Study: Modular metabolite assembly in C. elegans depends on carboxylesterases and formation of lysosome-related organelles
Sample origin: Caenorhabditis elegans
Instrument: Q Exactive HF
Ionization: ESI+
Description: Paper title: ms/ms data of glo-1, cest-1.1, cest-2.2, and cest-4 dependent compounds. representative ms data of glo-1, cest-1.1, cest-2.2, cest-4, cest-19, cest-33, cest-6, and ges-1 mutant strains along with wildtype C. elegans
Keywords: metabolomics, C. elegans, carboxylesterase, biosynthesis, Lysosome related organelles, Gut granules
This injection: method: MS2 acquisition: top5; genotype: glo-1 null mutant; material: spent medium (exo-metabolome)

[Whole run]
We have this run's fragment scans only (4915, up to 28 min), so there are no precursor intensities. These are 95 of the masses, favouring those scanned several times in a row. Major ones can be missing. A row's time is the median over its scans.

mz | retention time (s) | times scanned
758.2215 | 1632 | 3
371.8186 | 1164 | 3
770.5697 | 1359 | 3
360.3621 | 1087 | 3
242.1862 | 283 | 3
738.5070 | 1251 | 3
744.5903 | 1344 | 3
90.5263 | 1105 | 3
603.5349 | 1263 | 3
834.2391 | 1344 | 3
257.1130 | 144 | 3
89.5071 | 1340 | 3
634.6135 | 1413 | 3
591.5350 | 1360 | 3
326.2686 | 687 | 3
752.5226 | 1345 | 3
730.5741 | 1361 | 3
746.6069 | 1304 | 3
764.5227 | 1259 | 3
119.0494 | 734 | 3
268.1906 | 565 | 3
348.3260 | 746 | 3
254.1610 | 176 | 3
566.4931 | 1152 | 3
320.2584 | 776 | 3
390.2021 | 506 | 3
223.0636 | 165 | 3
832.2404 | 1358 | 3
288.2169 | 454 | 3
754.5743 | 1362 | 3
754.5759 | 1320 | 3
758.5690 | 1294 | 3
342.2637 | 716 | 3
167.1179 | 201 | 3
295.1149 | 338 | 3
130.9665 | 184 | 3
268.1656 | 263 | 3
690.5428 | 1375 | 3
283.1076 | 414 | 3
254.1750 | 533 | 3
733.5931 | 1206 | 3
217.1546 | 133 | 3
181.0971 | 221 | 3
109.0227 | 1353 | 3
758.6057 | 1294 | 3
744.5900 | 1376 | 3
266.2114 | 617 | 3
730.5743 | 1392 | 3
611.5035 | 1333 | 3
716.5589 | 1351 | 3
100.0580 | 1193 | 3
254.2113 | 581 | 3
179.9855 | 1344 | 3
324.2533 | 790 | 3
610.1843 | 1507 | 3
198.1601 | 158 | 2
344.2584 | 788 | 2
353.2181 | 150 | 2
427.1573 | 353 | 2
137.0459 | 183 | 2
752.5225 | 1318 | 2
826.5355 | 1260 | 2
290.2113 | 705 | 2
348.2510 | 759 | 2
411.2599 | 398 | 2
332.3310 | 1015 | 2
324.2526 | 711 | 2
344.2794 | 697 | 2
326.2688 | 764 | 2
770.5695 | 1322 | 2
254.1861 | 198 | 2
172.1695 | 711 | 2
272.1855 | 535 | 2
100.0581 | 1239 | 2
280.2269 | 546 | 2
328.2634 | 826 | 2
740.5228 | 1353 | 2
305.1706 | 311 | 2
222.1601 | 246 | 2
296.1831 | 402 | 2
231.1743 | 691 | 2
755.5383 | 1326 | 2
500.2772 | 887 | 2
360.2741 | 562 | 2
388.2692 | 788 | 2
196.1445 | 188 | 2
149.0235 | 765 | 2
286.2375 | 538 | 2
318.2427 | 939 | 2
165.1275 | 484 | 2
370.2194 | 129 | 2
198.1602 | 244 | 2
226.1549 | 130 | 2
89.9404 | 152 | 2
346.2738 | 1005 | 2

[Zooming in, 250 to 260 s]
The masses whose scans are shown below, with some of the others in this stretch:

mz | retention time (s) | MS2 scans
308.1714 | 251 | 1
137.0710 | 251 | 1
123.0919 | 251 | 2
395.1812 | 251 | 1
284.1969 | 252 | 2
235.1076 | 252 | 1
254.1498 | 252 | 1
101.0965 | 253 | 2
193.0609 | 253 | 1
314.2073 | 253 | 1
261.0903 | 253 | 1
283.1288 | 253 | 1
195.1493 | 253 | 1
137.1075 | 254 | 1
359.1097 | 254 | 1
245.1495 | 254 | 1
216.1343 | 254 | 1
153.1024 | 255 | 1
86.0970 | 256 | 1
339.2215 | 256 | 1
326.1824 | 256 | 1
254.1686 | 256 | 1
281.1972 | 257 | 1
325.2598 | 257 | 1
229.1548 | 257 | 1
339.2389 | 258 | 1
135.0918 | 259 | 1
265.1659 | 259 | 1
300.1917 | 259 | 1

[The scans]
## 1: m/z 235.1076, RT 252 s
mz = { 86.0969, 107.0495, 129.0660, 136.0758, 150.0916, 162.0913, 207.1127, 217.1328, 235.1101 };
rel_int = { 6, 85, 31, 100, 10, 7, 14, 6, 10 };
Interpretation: Tentatively cyclo(L-Tyr-Ala), CC1NC(=O)C(Cc2ccc(O)cc2)NC1=O or a related isomer (C12H14N2O3, [M+H]+).
Peak formulas, by exact mass: 107.0495 C7H7O+; 129.0660 C5H9N2O2+; 136.0758 C8H10NO+ (loss of C4H5NO2); 150.0916 C9H12NO+ (loss of C3H3NO2); 162.0913 C10H12NO+ (loss of C2H3NO2); 235.1101 C12H15N2O3+ precursor

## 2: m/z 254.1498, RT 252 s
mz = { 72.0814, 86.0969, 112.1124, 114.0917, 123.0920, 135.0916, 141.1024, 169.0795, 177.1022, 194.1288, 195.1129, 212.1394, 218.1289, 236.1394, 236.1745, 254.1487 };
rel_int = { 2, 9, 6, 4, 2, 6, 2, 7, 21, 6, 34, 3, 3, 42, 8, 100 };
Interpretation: Precursor loses H2O to 236.1394, C2H4O2 to 194.1288. By mass alone: 141.1024 C7H13N2O+, 114.0917 C6H12NO+, 112.1124 C7H14N+, 86.0969 C5H12N+.

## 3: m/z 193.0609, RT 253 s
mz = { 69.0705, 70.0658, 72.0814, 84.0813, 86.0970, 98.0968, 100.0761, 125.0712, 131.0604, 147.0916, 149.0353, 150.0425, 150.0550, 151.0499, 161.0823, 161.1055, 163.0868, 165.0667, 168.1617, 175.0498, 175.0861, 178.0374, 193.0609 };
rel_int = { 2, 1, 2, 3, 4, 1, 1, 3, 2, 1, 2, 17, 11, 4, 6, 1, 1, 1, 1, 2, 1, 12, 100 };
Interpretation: Likely formula C9H8N2O3 ([M+H]+, ion C9H9N2O3+).
Ranked candidates for C9H8N2O3 [M+H]+: 9-hydroxy-3-methoxypyrido[1,2-a]pyrazin-6-one, COc1cn2c(=O)ccc(O)c2cn1, p=16%; 7-hydroxy-6-methoxy-1H-quinazolin-2-one, COc1cc2cnc(=O)[nH]c2cc1O, p=4%; 6-methoxy-2,3-dihydrophthalazine-1,4-dione, COc1ccc2c(=O)[nH][nH]c(=O)c2c1, p=3%; other, p=77%
Peak formulas, by exact mass: 131.0604 C8H7N2+ (loss of CH2O3); 149.0353 C7H5N2O2+ (loss of C2H4O); 150.0425 C7H6N2O2+•; 150.0550 C8H8NO2+ (loss of HNCO); 151.0499 C7H7N2O2+ (loss of C2H2O); 165.0667 C8H9N2O2+ (loss of CO); 178.0374 C8H6N2O3+•; 193.0609 C9H9N2O3+ precursor

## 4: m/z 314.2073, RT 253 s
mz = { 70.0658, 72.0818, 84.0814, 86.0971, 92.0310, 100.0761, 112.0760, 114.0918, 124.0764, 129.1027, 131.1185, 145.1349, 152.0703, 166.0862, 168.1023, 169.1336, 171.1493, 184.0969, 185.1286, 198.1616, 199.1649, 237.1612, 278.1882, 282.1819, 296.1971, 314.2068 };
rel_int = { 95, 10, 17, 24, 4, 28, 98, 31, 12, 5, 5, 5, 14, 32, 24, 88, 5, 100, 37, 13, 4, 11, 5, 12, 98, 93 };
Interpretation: Precursor loses H2O to 296.1971, CH4O to 282.1819. By mass alone: 129.1027 C6H13N2O+, 124.0764 C7H10NO+, 114.0918 C6H12NO+, 112.0760 C6H10NO+, 100.0761 C5H10NO+, 86.0971 C5H12N+, 84.0814 C5H10N+, 70.0658 C4H8N+.

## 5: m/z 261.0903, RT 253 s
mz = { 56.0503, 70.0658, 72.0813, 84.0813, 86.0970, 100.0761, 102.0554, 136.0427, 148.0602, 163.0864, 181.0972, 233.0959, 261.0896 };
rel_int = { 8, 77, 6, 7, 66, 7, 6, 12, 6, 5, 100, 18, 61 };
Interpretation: Precursor loses CO to 233.0959. By mass alone: 102.0554 C4H8NO2+, 100.0761 C5H10NO+, 86.0970 C5H12N+, 84.0813 C5H10N+, 72.0813 C4H10N+, 70.0658 C4H8N+.

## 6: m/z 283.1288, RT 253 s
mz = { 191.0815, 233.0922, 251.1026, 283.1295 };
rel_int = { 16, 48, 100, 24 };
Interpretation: Likely formula C13H18N2O5 ([M+H]+, ion C13H19N2O5+).

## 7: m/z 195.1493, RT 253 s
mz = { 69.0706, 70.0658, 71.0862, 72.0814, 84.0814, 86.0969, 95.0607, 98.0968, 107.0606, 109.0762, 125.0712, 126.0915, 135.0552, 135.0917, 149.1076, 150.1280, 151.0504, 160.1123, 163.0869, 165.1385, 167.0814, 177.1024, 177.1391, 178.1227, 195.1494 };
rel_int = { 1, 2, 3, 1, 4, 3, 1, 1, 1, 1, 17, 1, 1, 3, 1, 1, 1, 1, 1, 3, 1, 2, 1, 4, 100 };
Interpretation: Ion formula probably C11H19N2O+.
Peak formulas, by exact mass: 69.0706 C5H9+; 70.0658 C4H8N+; 71.0862 C5H11+; 72.0814 C4H10N+; 84.0814 C5H10N+; 86.0969 C5H12N+; 95.0607 C5H7N2+; 98.0968 C6H12N+ (loss of C5H7NO); 107.0606 C6H7N2+ (loss of C5H12O); 109.0762 C6H9N2+ (loss of C5H10O); 125.0712 C6H9N2O+ (loss of C5H10); 126.0915 C7H12NO+ (loss of C4H7N); 135.0917 C8H11N2+ (loss of C3H8O); 149.1076 C9H13N2+ (loss of C2H6O); 150.1280 C10H16N+ (loss of CH3NO); 160.1123 C11H14N+ (loss of H2O + NH3); 165.1385 C10H17N2+ (loss of CH2O); 177.1391 C11H17N2+ (loss of H2O); 178.1227 C11H16NO+ (loss of NH3); 195.1494 C11H19N2O+ precursor

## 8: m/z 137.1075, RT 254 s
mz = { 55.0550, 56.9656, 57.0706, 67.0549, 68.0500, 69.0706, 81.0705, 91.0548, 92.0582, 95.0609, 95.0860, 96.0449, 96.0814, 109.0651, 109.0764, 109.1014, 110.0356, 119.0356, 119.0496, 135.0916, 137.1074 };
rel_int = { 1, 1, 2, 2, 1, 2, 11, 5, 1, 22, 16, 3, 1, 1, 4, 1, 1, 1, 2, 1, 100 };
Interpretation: Ion formula C8H13N2+; adduct and structure open.
Peak formulas, by exact mass: 55.0550 C4H7+ (loss of C4H6N2); 57.0706 C4H9+ (loss of C4H4N2); 67.0549 C5H7+ (loss of C3H6N2); 68.0500 C4H6N+ (loss of C4H7N); 69.0706 C5H9+ (loss of C3H4N2); 81.0705 C6H9+ (loss of C2H4N2); 91.0548 C7H7+ (loss of CH6N2); 95.0609 C5H7N2+ (loss of C3H6); 95.0860 C7H11+ (loss of CH2N2); 96.0814 C6H10N+ (loss of C2H3N); 109.0764 C6H9N2+ (loss of C2H4); 137.1074 C8H13N2+ precursor

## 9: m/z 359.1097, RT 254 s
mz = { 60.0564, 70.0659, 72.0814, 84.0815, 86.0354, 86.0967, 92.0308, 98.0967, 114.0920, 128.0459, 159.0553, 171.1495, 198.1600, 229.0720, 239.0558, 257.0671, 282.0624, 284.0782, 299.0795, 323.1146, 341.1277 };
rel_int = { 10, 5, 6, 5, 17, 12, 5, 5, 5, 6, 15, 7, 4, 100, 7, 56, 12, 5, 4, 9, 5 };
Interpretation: By mass alone: 86.0967 C5H12N+, 72.0814 C4H10N+, 70.0659 C4H8N+.

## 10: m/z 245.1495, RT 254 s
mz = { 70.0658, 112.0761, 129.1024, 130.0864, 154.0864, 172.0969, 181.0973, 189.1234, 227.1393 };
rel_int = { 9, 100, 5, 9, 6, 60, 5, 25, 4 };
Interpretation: Likely formula C11H20N2O4 ([M+H]+, ion C11H21N2O4+).
Peak formulas, by exact mass: 70.0658 C4H8N+; 112.0761 C6H10NO+; 129.1024 C6H13N2O+; 130.0864 C6H12NO2+; 154.0864 C8H12NO2+ (loss of C3H9NO2); 172.0969 C8H14NO3+ (loss of C3H7NO); 181.0973 C9H13N2O2+; 189.1234 C8H17N2O3+ (loss of C3H4O); 227.1393 C11H19N2O3+ (loss of H2O)

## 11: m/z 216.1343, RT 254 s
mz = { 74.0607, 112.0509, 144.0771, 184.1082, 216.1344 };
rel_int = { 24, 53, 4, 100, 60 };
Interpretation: Likely formula C9H17N3O3 ([M+H]+, ion C9H18N3O3+).
Peak formulas, by exact mass: 74.0607 C3H8NO+; 112.0509 C4H6N3O+; 144.0771 C5H10N3O2+ (loss of C4H8O); 184.1082 C8H14N3O2+ (loss of CH4O); 216.1344 C9H18N3O3+ precursor

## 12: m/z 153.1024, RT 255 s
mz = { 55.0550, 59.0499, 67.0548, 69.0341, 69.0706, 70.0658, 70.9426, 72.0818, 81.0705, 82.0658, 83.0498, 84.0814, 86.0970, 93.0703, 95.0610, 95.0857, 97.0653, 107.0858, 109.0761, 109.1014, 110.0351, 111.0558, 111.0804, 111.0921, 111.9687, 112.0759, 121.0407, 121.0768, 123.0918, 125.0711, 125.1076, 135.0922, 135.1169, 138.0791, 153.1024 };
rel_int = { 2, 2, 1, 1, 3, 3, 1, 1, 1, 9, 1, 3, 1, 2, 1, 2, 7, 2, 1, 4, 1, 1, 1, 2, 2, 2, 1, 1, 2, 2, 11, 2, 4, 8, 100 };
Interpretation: Ion formula C8H13N2O+; adduct and structure open.
Peak formulas, by exact mass: 55.0550 C4H7+ (loss of C4H6N2O); 59.0499 C3H7O+ (loss of C5H6N2); 67.0548 C5H7+ (loss of C3H6N2O); 69.0341 C4H5O+ (loss of C4H8N2); 69.0706 C5H9+ (loss of C3H4N2O); 70.0658 C4H8N+ (loss of C4H5NO); 72.0818 C4H10N+ (loss of C4H3NO); 81.0705 C6H9+ (loss of C2H4N2O); 82.0658 C5H8N+ (loss of C3H5NO); 83.0498 C5H7O+ (loss of C3H6N2); 84.0814 C5H10N+ (loss of C3H3NO); 86.0970 C5H12N+ (loss of C3HNO); 93.0703 C7H9+ (loss of CH4N2O); 95.0610 C5H7N2+ (loss of C3H6O); 95.0857 C7H11+ (loss of CH2N2O); 97.0653 C6H9O+ (loss of C2H4N2); 109.0761 C6H9N2+ (loss of C2H4O); 111.0558 C5H7N2O+ (loss of C3H6); 111.0804 C7H11O+ (loss of CH2N2); 111.0921 C6H11N2+ (loss of C2H2O); 112.0759 C6H10NO+ (loss of C2H3N); 121.0768 C7H9N2+ (loss of CH4O); 123.0918 C7H11N2+ (loss of CH2O); 125.0711 C6H9N2O+ (loss of C2H4); 125.1076 C7H13N2+ (loss of CO); 135.0922 C8H11N2+ (loss of H2O); 138.0791 C7H10N2O+•; 153.1024 C8H13N2O+ precursor

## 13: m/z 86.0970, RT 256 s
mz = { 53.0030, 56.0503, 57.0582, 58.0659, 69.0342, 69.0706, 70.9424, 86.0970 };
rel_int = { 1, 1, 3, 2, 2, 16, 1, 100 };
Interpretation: Precursor loses NH3 to 69.0706, C2H4 to 58.0659. By mass alone: 69.0706 C5H9+.

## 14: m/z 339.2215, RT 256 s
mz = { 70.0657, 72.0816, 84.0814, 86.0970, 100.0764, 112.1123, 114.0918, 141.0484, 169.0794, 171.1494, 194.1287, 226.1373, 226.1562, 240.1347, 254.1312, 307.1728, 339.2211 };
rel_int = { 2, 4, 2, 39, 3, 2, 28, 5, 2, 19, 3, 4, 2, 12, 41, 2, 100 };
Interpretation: By mass alone: 114.0918 C6H12NO+, 112.1123 C7H14N+, 100.0764 C5H10NO+, 86.0970 C5H12N+, 72.0816 C4H10N+.

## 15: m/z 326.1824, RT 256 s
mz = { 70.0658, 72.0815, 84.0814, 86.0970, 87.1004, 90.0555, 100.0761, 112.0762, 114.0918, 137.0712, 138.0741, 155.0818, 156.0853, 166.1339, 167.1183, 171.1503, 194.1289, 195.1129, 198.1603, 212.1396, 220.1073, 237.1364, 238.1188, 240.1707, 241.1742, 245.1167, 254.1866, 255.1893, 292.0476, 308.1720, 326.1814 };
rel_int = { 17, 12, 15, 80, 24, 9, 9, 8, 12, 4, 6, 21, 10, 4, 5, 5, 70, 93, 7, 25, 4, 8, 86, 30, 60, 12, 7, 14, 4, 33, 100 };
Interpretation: Precursor loses H2O to 308.1720. By mass alone: 171.1503 C9H19N2O+, 167.1183 C9H15N2O+, 155.0818 C7H11N2O2+, 114.0918 C6H12NO+, 112.0762 C6H10NO+, 100.0761 C5H10NO+, 90.0555 C3H8NO2+, 86.0970 C5H12N+, 84.0814 C5H10N+, 72.0815 C4H10N+, 70.0658 C4H8N+.

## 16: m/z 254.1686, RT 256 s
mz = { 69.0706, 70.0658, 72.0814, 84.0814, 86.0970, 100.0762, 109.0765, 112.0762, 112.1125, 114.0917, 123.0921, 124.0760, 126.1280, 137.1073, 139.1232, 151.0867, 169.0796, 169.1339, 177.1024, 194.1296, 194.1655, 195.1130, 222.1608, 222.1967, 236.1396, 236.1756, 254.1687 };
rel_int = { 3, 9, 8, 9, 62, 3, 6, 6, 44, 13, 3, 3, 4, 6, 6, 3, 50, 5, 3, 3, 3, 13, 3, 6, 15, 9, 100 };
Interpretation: Ion formula probably C13H24N3S+.
Peak formulas, by exact mass: 69.0706 C5H9+; 70.0658 C4H8N+; 72.0814 C4H10N+; 84.0814 C5H10N+; 86.0970 C5H12N+; 109.0765 C6H9N2+; 112.1125 C7H14N+; 123.0921 C7H11N2+; 126.1280 C8H16N+; 137.1073 C8H13N2+; 139.1232 C8H15N2+; 169.0796 C8H13N2S+ (loss of C5H11N); 194.1655 C11H20N3+ (loss of C2H4S); 222.1967 C13H24N3+ (loss of S); 254.1687 C13H24N3S+ precursor

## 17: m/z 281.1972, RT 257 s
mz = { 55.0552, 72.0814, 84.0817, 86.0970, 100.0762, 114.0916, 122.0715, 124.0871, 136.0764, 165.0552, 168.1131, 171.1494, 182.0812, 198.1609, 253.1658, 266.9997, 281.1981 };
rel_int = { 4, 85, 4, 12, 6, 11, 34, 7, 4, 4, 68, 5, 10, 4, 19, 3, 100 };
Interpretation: Precursor loses C2H4 to 253.1658. By mass alone: 124.0871 C6H10N3+, 122.0715 C6H8N3+, 114.0916 C6H12NO+, 100.0762 C5H10NO+, 86.0970 C5H12N+, 72.0814 C4H10N+.

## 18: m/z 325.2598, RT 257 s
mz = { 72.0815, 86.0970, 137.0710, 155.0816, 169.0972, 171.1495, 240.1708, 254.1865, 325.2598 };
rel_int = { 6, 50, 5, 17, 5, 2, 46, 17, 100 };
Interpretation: Ion formula probably C17H33N4O2+.
Peak formulas, by exact mass: 72.0815 C4H10N+; 86.0970 C5H12N+; 137.0710 C7H9N2O+; 155.0816 C7H11N2O2+; 169.0972 C8H13N2O2+; 171.1495 C9H19N2O+; 240.1708 C12H22N3O2+ (loss of C5H11N); 254.1865 C13H24N3O2+ (loss of C4H9N); 325.2598 C17H33N4O2+ precursor

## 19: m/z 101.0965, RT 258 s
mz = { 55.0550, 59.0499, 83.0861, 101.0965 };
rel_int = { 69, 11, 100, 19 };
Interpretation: Likely formula C6H12O ([M+H]+, ion C6H13O+).
Peak formulas, by exact mass: 55.0550 C4H7+ (loss of C2H6O); 59.0499 C3H7O+ (loss of C3H6); 83.0861 C6H11+ (loss of H2O); 101.0965 C6H13O+ precursor

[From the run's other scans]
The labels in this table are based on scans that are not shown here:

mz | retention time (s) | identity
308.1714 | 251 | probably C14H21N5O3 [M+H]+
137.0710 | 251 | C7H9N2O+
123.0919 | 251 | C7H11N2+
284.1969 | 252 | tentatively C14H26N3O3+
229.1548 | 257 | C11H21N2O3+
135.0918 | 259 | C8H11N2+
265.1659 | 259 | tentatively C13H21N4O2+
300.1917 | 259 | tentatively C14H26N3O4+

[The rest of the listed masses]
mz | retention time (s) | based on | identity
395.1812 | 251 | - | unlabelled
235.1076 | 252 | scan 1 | tentatively cyclo(L-Tyr-Ala) or an isomer, C12H14N2O3 [M+H]+
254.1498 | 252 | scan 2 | unlabelled
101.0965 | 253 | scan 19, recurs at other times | probably C6H12O [M+H]+ (perhaps background, or a peak's tail)
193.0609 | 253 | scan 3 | probably C9H8N2O3 [M+H]+
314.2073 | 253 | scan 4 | unlabelled
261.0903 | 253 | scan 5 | unlabelled
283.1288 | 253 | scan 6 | probably C13H18N2O5 [M+H]+
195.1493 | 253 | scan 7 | tentatively C11H19N2O+
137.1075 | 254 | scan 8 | C8H13N2+
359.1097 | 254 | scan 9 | unlabelled
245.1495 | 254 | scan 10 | probably C11H20N2O4 [M+H]+
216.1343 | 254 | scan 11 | probably C9H17N3O3 [M+H]+
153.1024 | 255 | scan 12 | C8H13N2O+
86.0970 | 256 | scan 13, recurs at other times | unlabelled (perhaps background, or a peak's tail)
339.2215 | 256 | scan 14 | unlabelled
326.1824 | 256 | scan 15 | unlabelled
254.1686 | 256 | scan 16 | tentatively C13H24N3S+
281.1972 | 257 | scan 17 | unlabelled
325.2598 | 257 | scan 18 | tentatively C17H33N4O2+
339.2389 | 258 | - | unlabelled